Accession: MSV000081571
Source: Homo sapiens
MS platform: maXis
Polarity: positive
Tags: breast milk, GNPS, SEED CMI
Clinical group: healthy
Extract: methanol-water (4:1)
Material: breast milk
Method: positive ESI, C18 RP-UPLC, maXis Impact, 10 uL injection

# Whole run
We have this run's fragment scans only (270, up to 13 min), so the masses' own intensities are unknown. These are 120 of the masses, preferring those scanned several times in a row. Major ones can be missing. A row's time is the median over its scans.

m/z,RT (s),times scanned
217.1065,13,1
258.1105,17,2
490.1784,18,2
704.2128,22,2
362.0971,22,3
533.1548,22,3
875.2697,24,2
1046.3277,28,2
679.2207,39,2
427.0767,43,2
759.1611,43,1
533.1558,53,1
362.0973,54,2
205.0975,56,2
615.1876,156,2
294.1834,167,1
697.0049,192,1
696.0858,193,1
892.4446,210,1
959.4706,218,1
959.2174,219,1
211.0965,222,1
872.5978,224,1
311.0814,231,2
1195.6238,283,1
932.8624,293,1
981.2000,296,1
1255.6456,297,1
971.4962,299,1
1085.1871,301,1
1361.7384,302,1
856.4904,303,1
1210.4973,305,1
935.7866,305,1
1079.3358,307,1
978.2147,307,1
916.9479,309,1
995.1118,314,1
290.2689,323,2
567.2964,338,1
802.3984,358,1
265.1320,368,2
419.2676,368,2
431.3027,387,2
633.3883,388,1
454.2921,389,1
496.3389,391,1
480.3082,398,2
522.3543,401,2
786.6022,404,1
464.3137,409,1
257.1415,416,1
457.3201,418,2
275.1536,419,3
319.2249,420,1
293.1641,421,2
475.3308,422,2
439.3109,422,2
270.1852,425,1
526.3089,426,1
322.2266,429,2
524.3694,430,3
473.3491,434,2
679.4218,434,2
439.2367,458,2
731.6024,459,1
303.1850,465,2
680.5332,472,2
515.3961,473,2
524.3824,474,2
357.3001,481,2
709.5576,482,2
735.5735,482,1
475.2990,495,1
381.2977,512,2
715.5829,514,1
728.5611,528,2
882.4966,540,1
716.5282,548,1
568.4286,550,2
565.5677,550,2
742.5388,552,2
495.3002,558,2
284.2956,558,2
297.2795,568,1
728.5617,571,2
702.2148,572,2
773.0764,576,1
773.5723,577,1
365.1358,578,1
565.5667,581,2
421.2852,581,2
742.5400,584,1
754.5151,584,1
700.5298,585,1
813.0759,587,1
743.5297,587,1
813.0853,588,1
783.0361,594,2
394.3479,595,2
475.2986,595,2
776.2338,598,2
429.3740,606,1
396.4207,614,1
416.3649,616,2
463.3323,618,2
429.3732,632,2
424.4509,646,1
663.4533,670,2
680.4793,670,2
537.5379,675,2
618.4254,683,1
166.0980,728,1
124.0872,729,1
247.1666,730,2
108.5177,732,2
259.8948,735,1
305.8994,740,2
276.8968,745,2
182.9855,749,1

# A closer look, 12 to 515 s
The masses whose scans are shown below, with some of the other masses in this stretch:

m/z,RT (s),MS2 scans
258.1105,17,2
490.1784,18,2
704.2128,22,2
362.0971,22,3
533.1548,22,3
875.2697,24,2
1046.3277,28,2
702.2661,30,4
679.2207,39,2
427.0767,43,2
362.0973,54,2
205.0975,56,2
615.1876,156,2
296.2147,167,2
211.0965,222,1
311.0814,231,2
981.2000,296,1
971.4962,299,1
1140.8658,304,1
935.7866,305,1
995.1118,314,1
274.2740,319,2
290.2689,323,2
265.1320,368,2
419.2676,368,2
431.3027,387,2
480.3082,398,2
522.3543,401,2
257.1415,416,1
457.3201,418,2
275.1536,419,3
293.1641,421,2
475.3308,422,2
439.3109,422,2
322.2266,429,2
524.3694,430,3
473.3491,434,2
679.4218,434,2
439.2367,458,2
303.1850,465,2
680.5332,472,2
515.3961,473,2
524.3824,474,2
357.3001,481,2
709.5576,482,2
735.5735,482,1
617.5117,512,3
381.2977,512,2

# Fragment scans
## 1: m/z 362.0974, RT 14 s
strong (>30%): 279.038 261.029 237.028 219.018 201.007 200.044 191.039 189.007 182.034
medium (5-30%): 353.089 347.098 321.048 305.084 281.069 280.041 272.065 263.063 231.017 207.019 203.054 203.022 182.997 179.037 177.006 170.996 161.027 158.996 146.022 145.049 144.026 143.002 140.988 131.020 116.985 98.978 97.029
Mass differences fit C6H10O5 to 200.044, C6H12O6 to 182.034. Fragments with one fitting formula: 97.029 C5H5O2+.

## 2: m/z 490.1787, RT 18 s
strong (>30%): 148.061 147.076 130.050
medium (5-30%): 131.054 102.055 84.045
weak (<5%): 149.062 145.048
Likely magnesium adduct ion: MgC17H30N4O11+.

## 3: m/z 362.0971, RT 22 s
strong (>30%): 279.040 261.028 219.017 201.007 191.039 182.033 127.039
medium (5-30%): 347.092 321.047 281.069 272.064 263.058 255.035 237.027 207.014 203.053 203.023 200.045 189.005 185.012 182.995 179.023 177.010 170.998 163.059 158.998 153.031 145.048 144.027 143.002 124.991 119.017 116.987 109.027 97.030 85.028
Mass differences fit C6H10O5 to 200.045. Fragments with one fitting formula: 85.028 C4H5O2+.

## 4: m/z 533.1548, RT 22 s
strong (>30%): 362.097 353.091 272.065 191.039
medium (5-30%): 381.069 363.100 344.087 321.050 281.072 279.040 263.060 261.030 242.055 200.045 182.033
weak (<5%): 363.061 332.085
Formula candidates: C20H29N4O11S+ 0.16. Mass differences fit C6H12O6 to 353.091.

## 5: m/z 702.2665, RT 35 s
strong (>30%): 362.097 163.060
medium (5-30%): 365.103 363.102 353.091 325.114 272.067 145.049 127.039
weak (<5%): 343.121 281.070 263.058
Ion formula probably C24H48NO22+. Another ion of the same compound would help confirm this.
Peaks: 127.039 C6H7O3+ | 145.049 C6H9O4+ | 163.060 C6H11O5+ | 325.114 C12H21O10+ | 353.091 C19H15NO6+• | 365.103 C21H17O6+

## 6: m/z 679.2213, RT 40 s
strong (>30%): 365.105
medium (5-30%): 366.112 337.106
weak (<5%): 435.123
Formula candidates: C27H39N2O18+ 0.17.

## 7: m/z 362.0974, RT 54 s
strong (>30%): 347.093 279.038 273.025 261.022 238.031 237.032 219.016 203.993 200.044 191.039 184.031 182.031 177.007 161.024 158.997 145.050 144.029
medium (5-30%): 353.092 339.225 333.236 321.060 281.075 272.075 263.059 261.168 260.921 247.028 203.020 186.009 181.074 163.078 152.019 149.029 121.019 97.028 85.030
Mass differences fit C6H10O5 to 200.044.

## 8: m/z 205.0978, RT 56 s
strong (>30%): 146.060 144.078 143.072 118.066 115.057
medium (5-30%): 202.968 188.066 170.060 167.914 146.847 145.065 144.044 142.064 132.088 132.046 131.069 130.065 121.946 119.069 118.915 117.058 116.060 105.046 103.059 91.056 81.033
C11H13N2O2+; most likely C11H12N2O2 as [M+H]+. No structure assigned. A better scan would help confirm this.
Peaks: 117.058 C8H7N+• | 118.066 C8H8N+ loss of C3H5NO2 | 130.065 C9H8N+ loss of C2H5NO2 | 143.072 C10H9N+• | 144.044 C9H6NO+ loss of C2H7NO | 145.065 C10H9O+ loss of CH4N2O | 146.060 C9H8NO+ loss of C2H5NO | 170.060 C11H8NO+ loss of H2O + NH3

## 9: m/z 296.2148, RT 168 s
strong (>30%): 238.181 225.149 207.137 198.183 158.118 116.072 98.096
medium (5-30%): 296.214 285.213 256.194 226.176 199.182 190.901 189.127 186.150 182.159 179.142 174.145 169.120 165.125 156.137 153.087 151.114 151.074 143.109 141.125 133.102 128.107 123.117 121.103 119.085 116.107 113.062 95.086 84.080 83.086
Fragments with one fitting formula: 133.102 C10H13+, 123.117 C9H15+, 119.085 C9H11+, 95.086 C7H11+, 83.086 C6H11+.

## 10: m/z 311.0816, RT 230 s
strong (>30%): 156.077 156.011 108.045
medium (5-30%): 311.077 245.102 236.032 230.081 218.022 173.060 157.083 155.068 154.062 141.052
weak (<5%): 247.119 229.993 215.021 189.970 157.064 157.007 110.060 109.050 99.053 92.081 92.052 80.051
Likely Sulfadimethoxine, COc1cc(NS(=O)(=O)c2ccc(N)cc2)nc(OC)n1 (C12H14N4O4S, [M+H]+). Likely class: Benzene and substituted derivatives.
Peaks: 108.045 C6H6NO+ | 110.060 C6H8NO+ | 154.062 C6H8N3O2+ (*Nc1cc(OC)nc(OC)n1) | 156.011 C4H4N4OS+• | 156.077 C6H10N3O2+ (*Nc1cc(OC)nc(OC)n1) | 218.022 C6H8N3O4S+ (*S(=O)(=O)Nc1cc(OC)nc(OC)n1) | 230.081 C11H10N4O2+•
Candidates for C12H14N4O4S [M+H]+, with the chance of each: Sulfadimethoxine, COc1cc(NS(=O)(=O)c2ccc(N)cc2)nc(OC)n1, p=0.76 | sulphamoprine, COc1cc(OC)nc(NS(=O)(=O)c2ccc(N)cc2)n1, p=0.09 | Sulfadoxine, COc1ncnc(NS(=O)(=O)c2ccc(N)cc2)c1OC, p=0.05 | something else, p=0.10

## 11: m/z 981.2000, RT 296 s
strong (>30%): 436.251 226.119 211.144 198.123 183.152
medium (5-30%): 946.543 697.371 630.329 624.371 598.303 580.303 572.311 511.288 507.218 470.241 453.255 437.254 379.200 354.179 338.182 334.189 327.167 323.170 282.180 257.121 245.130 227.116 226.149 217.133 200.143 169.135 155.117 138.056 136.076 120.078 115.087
Fragments with one fitting formula: 136.076 C8H10NO+, 115.087 C5H11N2O+.

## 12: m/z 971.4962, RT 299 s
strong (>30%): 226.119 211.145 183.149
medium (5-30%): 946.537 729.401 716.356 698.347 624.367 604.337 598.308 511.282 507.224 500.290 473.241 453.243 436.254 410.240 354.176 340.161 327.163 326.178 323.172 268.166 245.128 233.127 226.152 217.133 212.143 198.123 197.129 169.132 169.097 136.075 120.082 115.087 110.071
Fragments with one fitting formula: 115.087 C5H11N2O+, 110.071 C5H8N3+.

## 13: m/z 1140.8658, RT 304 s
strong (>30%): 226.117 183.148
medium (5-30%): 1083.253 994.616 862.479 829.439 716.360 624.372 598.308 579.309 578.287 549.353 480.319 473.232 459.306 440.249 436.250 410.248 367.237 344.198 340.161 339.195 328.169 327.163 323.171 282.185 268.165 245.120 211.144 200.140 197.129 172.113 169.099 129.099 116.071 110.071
Fragments with one fitting formula: 172.113 C12H14N+, 116.071 C5H10NO2+, 110.071 C5H8N3+.

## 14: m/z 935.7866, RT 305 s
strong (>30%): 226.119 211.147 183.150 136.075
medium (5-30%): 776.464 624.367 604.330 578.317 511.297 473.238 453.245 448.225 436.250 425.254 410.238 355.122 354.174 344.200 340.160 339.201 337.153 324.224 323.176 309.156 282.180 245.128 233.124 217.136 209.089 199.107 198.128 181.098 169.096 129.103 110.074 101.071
Fragments with one fitting formula: 101.071 C4H9N2O+.

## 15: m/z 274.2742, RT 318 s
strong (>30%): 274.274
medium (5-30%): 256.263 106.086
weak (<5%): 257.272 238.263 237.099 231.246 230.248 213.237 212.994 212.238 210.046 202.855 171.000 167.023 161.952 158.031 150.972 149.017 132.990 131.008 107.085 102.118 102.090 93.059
C16H36NO2+; most likely C16H35NO2 as [M+H]+. No structure assigned. A better scan would help confirm this.
Peaks: 106.086 C4H12NO2+ | 107.085 C8H11+ | 212.238 C14H30N+ loss of C2H6O2 | 230.248 C14H32NO+ loss of C2H4O | 256.263 C16H34NO+ loss of H2O | 274.274 C16H36NO2+ precursor
Candidates, with the chance of each: Palmitic acid, CCCCCCCCCCCCCCCC(=O)O as [M+NH4]+, p=0.10 | Lauryldiethanolamine, CCCCCCCCCCCCN(CCO)CCO as [M+H]+, p=0.06 | something else, p=0.84

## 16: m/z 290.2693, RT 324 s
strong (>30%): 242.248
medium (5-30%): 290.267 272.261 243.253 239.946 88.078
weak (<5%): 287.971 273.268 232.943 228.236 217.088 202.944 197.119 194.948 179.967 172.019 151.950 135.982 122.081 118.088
Ion formula C16H36NO3+; adduct and structure open. A better scan would help confirm this.
Peaks: 122.081 C4H12NO3+ | 242.248 C15H32NO+ loss of CH4O2 | 290.267 C16H36NO3+ precursor

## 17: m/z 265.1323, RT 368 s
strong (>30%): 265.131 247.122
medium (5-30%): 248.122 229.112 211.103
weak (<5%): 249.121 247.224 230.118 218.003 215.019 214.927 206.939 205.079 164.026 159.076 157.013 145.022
Mass differences fit H2O to 247.122, 2 H2O to 229.112.

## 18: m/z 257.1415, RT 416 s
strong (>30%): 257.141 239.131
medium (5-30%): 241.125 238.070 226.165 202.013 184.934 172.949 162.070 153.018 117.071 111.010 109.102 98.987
Formula candidates: C12H22N2O2P+ 0.11. Mass differences fit H2O to 239.131. Fragments with one fitting formula: 109.102 C8H13+.

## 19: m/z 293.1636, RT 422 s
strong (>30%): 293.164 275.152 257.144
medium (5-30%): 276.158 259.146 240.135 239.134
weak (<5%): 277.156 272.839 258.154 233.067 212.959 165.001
Mass differences fit H2O to 275.152, 2 H2O to 257.144.

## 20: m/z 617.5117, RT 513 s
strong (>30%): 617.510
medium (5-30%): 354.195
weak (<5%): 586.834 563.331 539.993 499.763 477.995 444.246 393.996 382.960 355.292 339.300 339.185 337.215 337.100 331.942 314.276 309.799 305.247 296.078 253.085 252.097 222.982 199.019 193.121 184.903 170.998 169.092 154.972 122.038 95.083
Ion formula C37H70NaO5+; adduct and structure open. A better scan would help confirm this.

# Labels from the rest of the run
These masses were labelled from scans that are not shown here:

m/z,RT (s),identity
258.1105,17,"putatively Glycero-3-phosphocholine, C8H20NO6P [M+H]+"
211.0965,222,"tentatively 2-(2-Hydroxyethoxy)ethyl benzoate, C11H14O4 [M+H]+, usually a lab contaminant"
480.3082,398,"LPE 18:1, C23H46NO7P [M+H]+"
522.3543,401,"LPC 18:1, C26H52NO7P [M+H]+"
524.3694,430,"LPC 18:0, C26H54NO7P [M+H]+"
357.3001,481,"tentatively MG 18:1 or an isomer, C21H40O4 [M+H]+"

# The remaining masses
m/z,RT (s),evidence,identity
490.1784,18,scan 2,probably a magnesium adduct ion
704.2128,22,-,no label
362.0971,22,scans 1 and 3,no label
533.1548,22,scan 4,no label
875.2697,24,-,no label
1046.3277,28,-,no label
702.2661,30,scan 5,tentatively C24H48NO22+
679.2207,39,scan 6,no label
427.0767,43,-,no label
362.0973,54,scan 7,no label
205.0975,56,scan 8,probably C11H12N2O2 [M+H]+
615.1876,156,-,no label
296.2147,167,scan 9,no label
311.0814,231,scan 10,"likely Sulfadimethoxine, C12H14N4O4S [M+H]+, often an added standard"
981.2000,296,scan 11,no label
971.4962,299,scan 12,no label
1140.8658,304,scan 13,no label
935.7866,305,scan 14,no label
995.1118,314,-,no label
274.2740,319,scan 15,probably C16H35NO2 [M+H]+
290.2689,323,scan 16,probably C16H36NO3+
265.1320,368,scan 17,no label
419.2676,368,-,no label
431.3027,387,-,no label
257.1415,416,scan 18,no label
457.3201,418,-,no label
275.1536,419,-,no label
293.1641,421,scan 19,no label
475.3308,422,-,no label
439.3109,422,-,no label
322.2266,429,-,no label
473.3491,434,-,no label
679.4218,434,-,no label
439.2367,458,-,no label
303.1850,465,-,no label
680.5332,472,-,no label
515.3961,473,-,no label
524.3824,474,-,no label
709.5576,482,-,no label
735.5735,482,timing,probably [2M+Na]+ of the molecule that gives 357.3001 (tentatively MG 18:1 or an isomer)
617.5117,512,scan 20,probably C37H70NaO5+
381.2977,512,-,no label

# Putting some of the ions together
- At 481 s, 2 masses probably come from one molecule, tentatively MG 18:1 or an isomer (C21H40O4): 357.3001 [M+H]+ and 735.5735 [2M+Na]+.